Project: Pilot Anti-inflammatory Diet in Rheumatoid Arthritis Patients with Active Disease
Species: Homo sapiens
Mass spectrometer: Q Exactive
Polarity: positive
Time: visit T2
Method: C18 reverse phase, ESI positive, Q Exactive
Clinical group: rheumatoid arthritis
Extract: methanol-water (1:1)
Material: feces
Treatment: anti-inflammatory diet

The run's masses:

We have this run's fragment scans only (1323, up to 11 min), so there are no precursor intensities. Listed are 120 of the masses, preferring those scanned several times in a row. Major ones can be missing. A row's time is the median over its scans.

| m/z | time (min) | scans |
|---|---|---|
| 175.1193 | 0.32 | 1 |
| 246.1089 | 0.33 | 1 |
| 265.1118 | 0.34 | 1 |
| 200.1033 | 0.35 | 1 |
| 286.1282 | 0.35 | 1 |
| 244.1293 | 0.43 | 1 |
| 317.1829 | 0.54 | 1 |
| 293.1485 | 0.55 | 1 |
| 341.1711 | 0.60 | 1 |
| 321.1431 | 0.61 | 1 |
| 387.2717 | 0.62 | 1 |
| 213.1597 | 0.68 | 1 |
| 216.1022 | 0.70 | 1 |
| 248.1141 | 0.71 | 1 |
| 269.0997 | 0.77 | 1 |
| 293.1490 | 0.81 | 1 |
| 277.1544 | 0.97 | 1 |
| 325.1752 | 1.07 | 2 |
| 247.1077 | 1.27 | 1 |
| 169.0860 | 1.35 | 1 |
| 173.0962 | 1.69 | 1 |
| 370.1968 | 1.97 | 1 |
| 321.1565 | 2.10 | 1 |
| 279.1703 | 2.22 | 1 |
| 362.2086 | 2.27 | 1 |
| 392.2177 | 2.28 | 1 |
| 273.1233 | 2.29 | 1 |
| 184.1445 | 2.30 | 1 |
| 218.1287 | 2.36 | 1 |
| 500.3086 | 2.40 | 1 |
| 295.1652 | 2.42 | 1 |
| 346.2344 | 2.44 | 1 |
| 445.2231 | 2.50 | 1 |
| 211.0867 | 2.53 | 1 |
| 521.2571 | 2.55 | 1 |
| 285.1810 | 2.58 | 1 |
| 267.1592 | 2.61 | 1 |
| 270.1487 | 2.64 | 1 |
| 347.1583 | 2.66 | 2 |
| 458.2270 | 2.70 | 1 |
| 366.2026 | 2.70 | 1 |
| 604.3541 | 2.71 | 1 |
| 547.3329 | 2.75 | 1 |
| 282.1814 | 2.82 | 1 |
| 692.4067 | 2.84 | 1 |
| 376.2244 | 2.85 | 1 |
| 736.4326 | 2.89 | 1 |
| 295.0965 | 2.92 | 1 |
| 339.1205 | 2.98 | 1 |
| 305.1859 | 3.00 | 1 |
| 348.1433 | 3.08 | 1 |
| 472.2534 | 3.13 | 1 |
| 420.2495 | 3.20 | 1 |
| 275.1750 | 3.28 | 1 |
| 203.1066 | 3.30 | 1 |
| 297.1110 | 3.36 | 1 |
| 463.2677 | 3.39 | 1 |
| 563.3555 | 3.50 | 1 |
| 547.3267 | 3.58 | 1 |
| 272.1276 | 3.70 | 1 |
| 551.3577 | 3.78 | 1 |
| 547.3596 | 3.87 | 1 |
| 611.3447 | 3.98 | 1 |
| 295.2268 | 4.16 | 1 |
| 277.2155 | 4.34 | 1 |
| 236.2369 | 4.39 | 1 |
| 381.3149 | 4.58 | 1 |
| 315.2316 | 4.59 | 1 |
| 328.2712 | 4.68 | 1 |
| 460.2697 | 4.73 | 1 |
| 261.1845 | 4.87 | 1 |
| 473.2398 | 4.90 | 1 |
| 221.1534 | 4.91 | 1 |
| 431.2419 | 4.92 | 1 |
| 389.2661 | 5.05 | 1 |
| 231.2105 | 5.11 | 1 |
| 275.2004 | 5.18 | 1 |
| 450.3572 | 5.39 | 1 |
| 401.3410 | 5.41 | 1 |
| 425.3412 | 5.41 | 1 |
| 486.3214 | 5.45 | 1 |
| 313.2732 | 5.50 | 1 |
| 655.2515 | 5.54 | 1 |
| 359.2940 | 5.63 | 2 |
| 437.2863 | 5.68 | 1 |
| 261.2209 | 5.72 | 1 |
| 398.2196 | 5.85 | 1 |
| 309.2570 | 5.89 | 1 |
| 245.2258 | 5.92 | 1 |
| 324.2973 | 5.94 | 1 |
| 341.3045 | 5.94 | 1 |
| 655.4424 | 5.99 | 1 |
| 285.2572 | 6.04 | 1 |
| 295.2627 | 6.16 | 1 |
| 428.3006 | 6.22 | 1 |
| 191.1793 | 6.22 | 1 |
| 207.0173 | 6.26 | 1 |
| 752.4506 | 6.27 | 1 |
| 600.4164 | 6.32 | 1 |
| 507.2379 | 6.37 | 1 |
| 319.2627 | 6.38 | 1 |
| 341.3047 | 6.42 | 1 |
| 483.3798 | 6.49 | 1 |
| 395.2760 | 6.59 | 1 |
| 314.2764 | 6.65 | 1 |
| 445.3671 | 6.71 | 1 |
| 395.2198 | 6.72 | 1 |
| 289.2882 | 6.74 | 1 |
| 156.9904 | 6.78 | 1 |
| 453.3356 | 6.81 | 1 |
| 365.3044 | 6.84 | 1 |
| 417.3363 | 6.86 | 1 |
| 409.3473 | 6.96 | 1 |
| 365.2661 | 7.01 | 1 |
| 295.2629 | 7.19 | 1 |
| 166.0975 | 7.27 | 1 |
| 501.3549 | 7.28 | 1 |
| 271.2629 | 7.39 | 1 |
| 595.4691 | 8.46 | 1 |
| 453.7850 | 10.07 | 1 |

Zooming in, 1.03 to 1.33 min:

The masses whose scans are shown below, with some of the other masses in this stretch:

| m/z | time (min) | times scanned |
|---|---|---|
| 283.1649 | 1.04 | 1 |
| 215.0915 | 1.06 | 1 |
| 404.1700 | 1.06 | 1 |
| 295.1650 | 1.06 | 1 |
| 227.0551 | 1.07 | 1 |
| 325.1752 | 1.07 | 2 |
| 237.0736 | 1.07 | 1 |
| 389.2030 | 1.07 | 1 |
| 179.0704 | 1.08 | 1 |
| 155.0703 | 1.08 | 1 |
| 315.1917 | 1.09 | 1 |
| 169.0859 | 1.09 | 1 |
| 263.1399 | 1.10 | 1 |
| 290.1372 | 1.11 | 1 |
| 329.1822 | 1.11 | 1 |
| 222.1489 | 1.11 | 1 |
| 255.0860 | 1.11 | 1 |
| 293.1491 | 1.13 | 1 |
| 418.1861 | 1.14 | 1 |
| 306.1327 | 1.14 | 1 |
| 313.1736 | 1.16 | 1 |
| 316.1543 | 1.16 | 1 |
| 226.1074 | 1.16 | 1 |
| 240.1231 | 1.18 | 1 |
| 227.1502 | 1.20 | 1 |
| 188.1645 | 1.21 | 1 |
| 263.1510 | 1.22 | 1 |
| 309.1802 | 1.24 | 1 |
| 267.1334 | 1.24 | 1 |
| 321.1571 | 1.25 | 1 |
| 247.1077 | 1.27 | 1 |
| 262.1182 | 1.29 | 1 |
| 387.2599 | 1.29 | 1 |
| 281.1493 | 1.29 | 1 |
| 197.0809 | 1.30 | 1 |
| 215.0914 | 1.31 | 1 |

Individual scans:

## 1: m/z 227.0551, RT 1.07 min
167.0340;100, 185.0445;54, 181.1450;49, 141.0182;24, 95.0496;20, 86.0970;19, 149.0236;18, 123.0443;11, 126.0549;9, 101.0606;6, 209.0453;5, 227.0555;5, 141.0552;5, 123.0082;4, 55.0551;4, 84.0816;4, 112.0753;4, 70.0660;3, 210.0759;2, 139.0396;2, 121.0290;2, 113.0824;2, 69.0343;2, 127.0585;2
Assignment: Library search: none. Formula: undetermined. Mass differences fit C2H2O to 185.0445, C2H4O2 to 167.0340. By mass alone: 123.0443 C7H7O2+, 95.0496 C6H7O+.

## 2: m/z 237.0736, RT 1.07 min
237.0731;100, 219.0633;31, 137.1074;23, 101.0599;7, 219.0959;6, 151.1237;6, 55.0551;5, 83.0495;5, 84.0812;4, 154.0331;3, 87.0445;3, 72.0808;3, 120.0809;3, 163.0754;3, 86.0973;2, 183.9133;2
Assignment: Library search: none. Formula: undetermined. Mass differences fit H2O to 219.0633. By mass alone: 101.0599 C5H9O2+, 87.0445 C4H7O2+, 84.0812 C5H10N+, 83.0495 C5H7O+, 72.0808 C4H10N+.

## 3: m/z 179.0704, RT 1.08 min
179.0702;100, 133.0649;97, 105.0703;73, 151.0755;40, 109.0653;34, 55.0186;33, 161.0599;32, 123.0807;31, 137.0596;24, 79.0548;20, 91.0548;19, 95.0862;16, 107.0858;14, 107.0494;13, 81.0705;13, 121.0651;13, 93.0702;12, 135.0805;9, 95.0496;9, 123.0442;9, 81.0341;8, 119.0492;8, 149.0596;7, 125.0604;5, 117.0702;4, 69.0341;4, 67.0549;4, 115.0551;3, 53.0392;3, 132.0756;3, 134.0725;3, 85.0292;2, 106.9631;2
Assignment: Ion formula C10H11O3+; adduct and structure open.
Peak formulas, by exact mass:
m/z 55.0186 C3H3O+
m/z 69.0341 C4H5O+
m/z 79.0548 C6H7+
m/z 81.0341 C5H5O+ (C5H6O2 lost)
m/z 81.0705 C6H9+ (C4H2O3 lost)
m/z 91.0548 C7H7+ (C3H4O3 lost)
m/z 93.0702 C7H9+ (C3H2O3 lost)
m/z 95.0496 C6H7O+ (C4H4O2 lost)
m/z 95.0862 C7H11+ (C3O3 lost)
m/z 105.0703 C8H9+ (C2H2O3 lost)
m/z 107.0494 C7H7O+ (C3H4O2 lost)
m/z 107.0858 C8H11+ (C2O3 lost)
m/z 109.0653 C7H9O+ (C3H2O2 lost)
m/z 117.0702 C9H9+ (CH2O3 lost)
m/z 119.0492 C8H7O+ (C2H4O2 lost)
m/z 121.0651 C8H9O+ (C2H2O2 lost)
m/z 123.0442 C7H7O2+ (C3H4O lost)
m/z 123.0807 C8H11O+ (C2O2 lost)
m/z 125.0604 C7H9O2+ (C3H2O lost)
m/z 133.0649 C9H9O+ (CH2O2 lost)
m/z 135.0805 C9H11O+ (CO2 lost)
m/z 137.0596 C8H9O2+ (C2H2O lost)
m/z 149.0596 C9H9O2+ (CH2O lost)
m/z 151.0755 C9H11O2+ (CO lost)
m/z 161.0599 C10H9O2+ (H2O lost)
m/z 179.0702 precursor

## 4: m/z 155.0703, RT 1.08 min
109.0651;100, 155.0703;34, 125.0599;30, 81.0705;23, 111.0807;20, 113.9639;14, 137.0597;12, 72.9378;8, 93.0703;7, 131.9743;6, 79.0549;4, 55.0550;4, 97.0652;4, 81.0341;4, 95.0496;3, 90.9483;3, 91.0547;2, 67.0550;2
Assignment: Ion formula C8H11O3+; adduct and structure open.
Peak formulas, by exact mass:
m/z 79.0549 C6H7+ (C2H4O3 lost)
m/z 81.0705 C6H9+ (C2H2O3 lost)
m/z 93.0703 C7H9+ (CH2O3 lost)
m/z 109.0651 C7H9O+ (CH2O2 lost)
m/z 111.0807 C7H11O+ (CO2 lost)
m/z 125.0599 C7H9O2+ (CH2O lost)
m/z 137.0597 C8H9O2+ (H2O lost)
m/z 155.0703 precursor

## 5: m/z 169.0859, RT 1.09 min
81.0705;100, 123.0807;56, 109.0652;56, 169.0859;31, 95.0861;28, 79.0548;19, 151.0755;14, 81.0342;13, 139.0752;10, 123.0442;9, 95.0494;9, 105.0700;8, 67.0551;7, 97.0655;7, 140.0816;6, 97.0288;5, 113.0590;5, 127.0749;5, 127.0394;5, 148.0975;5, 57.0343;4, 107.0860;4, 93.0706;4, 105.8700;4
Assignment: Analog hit: Terrein | CCCC1CC(=O)C(=O)C1=O | [M+H]+ | delta +14.0157 | +CH2. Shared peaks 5, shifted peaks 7. That gives C9H12O3 ([M+H]+). The link is tentative.
Peak formulas, by exact mass:
m/z 57.0343 C3H5O+
m/z 67.0551 C5H7+
m/z 79.0548 C6H7+ (C3H6O3 lost)
m/z 81.0342 C5H5O+ (C4H8O2 lost)
m/z 81.0705 C6H9+ (C3H4O3 lost)
m/z 93.0706 C7H9+ (C2H4O3 lost)
m/z 95.0494 C6H7O+ (C3H6O2 lost)
m/z 95.0861 C7H11+ (C2H2O3 lost)
m/z 97.0655 C6H9O+ (C3H4O2 lost)
m/z 105.0700 C8H9+ (CH2O2 + H2O lost)
m/z 107.0860 C8H11+ (CH2O3 lost)
m/z 109.0652 C7H9O+ (C2H4O2 lost)
m/z 123.0442 C7H7O2+ (C2H6O lost)
m/z 123.0807 C8H11O+ (CH2O2 lost)
m/z 127.0749 C7H11O2+ (C2H2O lost)
m/z 151.0755 C9H11O2+ (H2O lost)
m/z 169.0859 precursor

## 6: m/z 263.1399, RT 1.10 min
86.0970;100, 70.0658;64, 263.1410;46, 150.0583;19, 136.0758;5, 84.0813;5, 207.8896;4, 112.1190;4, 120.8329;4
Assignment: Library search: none. Formula: undetermined. By mass alone: 136.0758 C8H10NO+, 86.0970 C5H12N+, 70.0658 C4H8N+.

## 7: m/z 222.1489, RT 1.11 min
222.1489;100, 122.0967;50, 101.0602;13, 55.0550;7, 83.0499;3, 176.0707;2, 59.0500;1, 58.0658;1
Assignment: Ion formula C13H20NO2+; adduct and structure open.
Ranked candidates for C13H20NO2 [M]+:
Cc1cc(C)[n+](CCCCC(=O)O)c(C)c1 (in silico) (0.14)
something else (0.86)
Peak formulas, by exact mass:
m/z 55.0550 C4H7+
m/z 83.0499 C5H7O+
m/z 101.0602 C5H9O2+
m/z 122.0967 C8H12N+
m/z 222.1489 precursor

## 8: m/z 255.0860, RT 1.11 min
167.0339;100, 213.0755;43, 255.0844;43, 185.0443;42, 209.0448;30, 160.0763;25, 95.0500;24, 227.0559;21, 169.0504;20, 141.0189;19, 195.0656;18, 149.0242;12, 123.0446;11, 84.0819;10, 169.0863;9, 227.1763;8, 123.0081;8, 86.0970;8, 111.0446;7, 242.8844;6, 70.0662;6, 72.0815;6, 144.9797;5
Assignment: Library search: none. Formula: undetermined. Mass differences fit C2H4 to 227.0559, C2H2O to 213.0755, C2H6O to 209.0448, C2H4O2 to 195.0656. By mass alone: 141.0189 C6H5O4+, 123.0446 C7H7O2+, 111.0446 C6H7O2+, 95.0500 C6H7O+, 72.0815 C4H10N+.

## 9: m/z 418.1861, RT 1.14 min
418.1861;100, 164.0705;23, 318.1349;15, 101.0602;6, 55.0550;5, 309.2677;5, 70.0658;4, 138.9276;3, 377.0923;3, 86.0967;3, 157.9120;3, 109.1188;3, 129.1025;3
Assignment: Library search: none. Ranked ion formulas (unconfirmed): C22H28NO7+ 0.65. If C22H28NO7+: assigned product ions: 318.1349 C17H20NO5+, 164.0705 C9H10NO2+, 101.0602 C5H9O2+, 55.0550 C4H7+.

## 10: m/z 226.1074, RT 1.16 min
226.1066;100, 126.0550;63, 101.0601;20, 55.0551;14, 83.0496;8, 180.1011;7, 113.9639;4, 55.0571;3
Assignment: C11H16NO4+; most likely C11H15NO4 as [M+H]+. No structure assigned.
Ranked candidates for C11H15NO4 [M+H]+:
5-(3-hydroxy-2-methyl-4-oxo-1-pyridinyl)pentanoic acid, Cc1c(O)c(=O)ccn1CCCCC(=O)O (0.16)
Cc1cc(O)cc(=O)n1CCCCC(=O)O (in silico) (0.06)
something else (0.78)
Peak formulas, by exact mass:
m/z 55.0551 C4H7+
m/z 83.0496 C5H7O+
m/z 101.0601 C5H9O2+
m/z 126.0550 C6H8NO2+
m/z 226.1066 precursor

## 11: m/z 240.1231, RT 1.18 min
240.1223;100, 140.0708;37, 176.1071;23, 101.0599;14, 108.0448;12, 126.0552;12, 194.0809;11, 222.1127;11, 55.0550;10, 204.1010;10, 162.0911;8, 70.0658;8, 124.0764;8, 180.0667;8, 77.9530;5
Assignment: Best ion formula, uncertain: C12H18NO4+.
Peak formulas, by exact mass:
m/z 55.0550 C4H7+
m/z 70.0658 C4H8N+
m/z 101.0599 C5H9O2+
m/z 108.0448 C6H6NO+
m/z 124.0764 C7H10NO+
m/z 126.0552 C6H8NO2+
m/z 140.0708 C7H10NO2+
m/z 162.0911 C10H12NO+ (C2H6O3 lost)
m/z 176.1071 C11H14NO+ (CH2O2 + H2O lost)
m/z 180.0667 C9H10NO3+ (C3H8O lost)
m/z 194.0809 C10H12NO3+ (C2H6O lost)
m/z 222.1127 C12H16NO3+ (H2O lost)
m/z 240.1223 precursor

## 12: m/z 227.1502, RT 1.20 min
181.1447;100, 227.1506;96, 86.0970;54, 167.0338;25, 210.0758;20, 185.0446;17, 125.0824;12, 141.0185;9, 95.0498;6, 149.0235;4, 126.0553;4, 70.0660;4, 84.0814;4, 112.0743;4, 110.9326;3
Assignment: C10H19N4O2+; most likely C10H18N4O2 as [M+H]+. No structure assigned.
Ranked candidates for C10H18N4O2 [M+H]+:
CC(C)CC(NCc1cn(C)nn1)C(=O)O (0.32)
CC(C)CC(NCc1ncnn1C)C(=O)O (0.03)
something else (0.65)
Peak formulas, by exact mass:
m/z 86.0970 C5H12N+
m/z 95.0498 C6H7O+
m/z 125.0824 C5H9N4+
m/z 181.1447 C9H17N4+ (CH2O2 lost)
m/z 227.1506 precursor

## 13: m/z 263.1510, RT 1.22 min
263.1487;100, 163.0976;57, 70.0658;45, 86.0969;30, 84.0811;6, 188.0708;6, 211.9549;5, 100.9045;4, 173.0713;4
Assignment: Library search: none. Ranked ion formulas (unconfirmed): C13H19N4O2+ 0.14. By mass alone: 86.0969 C5H12N+, 84.0811 C5H10N+, 70.0658 C4H8N+.

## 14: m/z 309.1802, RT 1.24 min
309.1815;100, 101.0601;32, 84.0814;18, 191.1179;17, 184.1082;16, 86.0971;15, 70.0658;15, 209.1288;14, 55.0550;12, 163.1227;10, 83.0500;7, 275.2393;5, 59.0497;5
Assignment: Ion formula C16H25N2O4+; adduct and structure open.
Peak formulas, by exact mass:
m/z 55.0550 C4H7+
m/z 59.0497 C3H7O+
m/z 70.0658 C4H8N+
m/z 83.0500 C5H7O+
m/z 84.0814 C5H10N+
m/z 86.0971 C5H12N+
m/z 101.0601 C5H9O2+
m/z 163.1227 C10H15N2+
m/z 191.1179 C11H15N2O+
m/z 209.1288 C11H17N2O2+
m/z 309.1815 precursor

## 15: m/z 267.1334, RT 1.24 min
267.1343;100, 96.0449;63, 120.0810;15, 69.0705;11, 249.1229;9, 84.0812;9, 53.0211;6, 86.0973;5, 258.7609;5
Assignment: C13H19N2O4+; most likely C13H18N2O4 as [M+H]+. No structure assigned.
Peak formulas, by exact mass:
m/z 69.0705 C5H9+
m/z 84.0812 C5H10N+
m/z 86.0973 C5H12N+
m/z 96.0449 C5H6NO+
m/z 120.0810 C8H10N+
m/z 249.1229 C13H17N2O3+ (H2O lost)
m/z 267.1343 precursor

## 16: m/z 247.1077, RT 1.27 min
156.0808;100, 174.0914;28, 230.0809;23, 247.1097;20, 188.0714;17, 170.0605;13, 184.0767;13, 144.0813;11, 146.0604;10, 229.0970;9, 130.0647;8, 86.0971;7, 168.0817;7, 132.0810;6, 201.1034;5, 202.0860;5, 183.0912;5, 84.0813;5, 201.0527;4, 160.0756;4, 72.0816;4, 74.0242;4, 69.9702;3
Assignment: C13H15N2O3+; most likely C13H14N2O3 as [M+H]+. No structure assigned.
Ranked candidates for C13H14N2O3 [M+H]+:
O=C(O)C1Cc2c([nH]c3ccccc23)C(CO)N1 (0.43)
2-amino-5-(1H-indol-3-yl)-4-oxopentanoic acid, NC(CC(=O)Cc1c[nH]c2ccccc12)C(=O)O (0.04)
something else (0.53)
Peak formulas, by exact mass:
m/z 72.0816 C4H10N+
m/z 74.0242 C2H4NO2+
m/z 84.0813 C5H10N+
m/z 130.0647 C9H8N+
m/z 132.0810 C9H10N+
m/z 144.0813 C10H10N+
m/z 146.0604 C9H8NO+
m/z 156.0808 C11H10N+ (C2H5NO3 lost)
m/z 160.0756 C10H10NO+ (C3H5NO2 lost)
m/z 168.0817 C12H10N+ (CH5NO3 lost)
m/z 170.0605 C11H8NO+ (C2H7NO2 lost)
m/z 174.0914 C11H12NO+ (C2H3NO2 lost)
m/z 183.0912 C12H11N2+ (CH2O2 + H2O lost)
m/z 184.0767 C12H10NO+ (CH5NO2 lost)
m/z 188.0714 C11H10NO2+ (C2H5NO lost)
m/z 201.1034 C12H13N2O+ (CH2O2 lost)
m/z 202.0860 C12H12NO2+ (CH3NO lost)
m/z 229.0970 C13H13N2O2+ (H2O lost)
m/z 230.0809 C13H12NO3+ (NH3 lost)
m/z 247.1097 precursor

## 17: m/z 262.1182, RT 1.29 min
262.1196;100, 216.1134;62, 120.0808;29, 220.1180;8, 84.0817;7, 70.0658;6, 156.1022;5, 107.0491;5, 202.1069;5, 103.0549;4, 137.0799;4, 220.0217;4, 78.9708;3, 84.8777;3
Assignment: C13H16N3O3+; most likely C13H15N3O3 as [M+H]+. No structure assigned. Class: Carboxylic acids and derivatives.
Peak formulas, by exact mass:
m/z 70.0658 C4H8N+
m/z 84.0817 C5H10N+
m/z 103.0549 C8H7+
m/z 107.0491 C7H7O+
m/z 120.0808 C8H10N+
m/z 216.1134 C12H14N3O+ (CH2O2 lost)
m/z 262.1196 precursor

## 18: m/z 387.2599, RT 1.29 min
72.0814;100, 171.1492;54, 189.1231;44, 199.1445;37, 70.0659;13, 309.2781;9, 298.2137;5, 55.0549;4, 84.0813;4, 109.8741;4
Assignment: C18H35N4O5+; most likely C18H34N4O5 as [M+H]+. No structure assigned.
Ranked candidates for C18H34N4O5 [M+H]+:
CC(NC(=O)C(NC(=O)C(NC(=O)C(N)C(C)C)C(C)C)C(C)C)C(=O)O (in silico) (0.14)
something else (0.86)
Peak formulas, by exact mass:
m/z 55.0549 C4H7+
m/z 70.0659 C4H8N+
m/z 72.0814 C4H10N+
m/z 84.0813 C5H10N+
m/z 171.1492 C9H19N2O+
m/z 189.1231 C8H17N2O3+
m/z 199.1445 C10H19N2O2+
m/z 298.2137 C15H28N3O3+ (C3H7NO2 lost)

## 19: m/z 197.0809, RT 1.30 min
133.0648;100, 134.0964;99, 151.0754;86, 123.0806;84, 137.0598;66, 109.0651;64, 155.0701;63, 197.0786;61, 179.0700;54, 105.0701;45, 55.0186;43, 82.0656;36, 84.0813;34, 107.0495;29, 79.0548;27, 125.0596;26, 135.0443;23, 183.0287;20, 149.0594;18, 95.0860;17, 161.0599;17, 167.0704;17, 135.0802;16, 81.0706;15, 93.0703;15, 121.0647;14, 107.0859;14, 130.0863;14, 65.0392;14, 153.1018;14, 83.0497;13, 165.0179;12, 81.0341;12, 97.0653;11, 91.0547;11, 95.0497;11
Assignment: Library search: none. Formula: undetermined. Mass differences fit CH2O2 to 151.0754, C2H4O2 to 137.0598, CH2O2 + H2O to 133.0648, C2H2O3 to 123.0806. By mass alone: 134.0964 C9H12N+, 123.0806 C8H11O+, 121.0647 C8H9O+, 109.0651 C7H9O+, 107.0859 C8H11+, 107.0495 C7H7O+, 105.0701 C8H9+, 97.0653 C6H9O+, 95.0860 C7H11+, 95.0497 C6H7O+, 93.0703 C7H9+, 91.0547 C7H7+, 83.0497 C5H7O+, 81.0706 C6H9+, 81.0341 C5H5O+, 79.0548 C6H7+, 65.0392 C5H5+, 55.0186 C3H3O+.

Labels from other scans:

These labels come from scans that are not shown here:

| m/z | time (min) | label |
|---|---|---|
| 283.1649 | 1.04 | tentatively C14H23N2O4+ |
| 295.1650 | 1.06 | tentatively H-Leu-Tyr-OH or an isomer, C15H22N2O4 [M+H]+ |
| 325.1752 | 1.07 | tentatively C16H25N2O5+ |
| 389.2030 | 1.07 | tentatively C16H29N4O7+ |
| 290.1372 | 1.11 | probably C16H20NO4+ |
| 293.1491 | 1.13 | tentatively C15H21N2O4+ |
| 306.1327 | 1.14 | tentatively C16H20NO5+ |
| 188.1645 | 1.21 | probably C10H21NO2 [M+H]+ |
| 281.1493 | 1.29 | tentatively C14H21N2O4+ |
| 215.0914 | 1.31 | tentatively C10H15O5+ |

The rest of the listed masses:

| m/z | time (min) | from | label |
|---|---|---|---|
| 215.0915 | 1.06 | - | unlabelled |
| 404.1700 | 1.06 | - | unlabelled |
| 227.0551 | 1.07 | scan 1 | unlabelled |
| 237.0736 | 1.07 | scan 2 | unlabelled |
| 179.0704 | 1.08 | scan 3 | C10H11O3+ |
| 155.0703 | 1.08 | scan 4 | C8H11O3+ |
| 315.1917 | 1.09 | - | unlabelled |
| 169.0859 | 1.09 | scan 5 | probably C9H12O3 [M+H]+ |
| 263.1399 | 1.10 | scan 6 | unlabelled |
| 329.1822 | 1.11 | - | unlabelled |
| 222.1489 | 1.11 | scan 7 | C13H20NO2+ |
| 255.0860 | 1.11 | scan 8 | unlabelled |
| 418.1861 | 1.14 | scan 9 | unlabelled |
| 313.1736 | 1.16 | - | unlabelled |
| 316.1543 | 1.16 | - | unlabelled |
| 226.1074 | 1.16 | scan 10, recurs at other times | probably C11H15NO4 [M+H]+ (perhaps background, or a peak's tail) |
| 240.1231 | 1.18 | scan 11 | tentatively C12H18NO4+ |
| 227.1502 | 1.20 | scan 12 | probably C10H18N4O2 [M+H]+ |
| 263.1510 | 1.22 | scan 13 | unlabelled |
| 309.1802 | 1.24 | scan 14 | C16H25N2O4+ |
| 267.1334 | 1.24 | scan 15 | probably C13H18N2O4 [M+H]+ |
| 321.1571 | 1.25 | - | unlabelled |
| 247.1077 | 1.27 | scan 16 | probably C13H14N2O3 [M+H]+ |
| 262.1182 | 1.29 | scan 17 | probably C13H15N3O3 [M+H]+ |
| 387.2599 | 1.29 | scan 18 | probably C18H34N4O5 [M+H]+ |
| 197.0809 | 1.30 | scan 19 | unlabelled |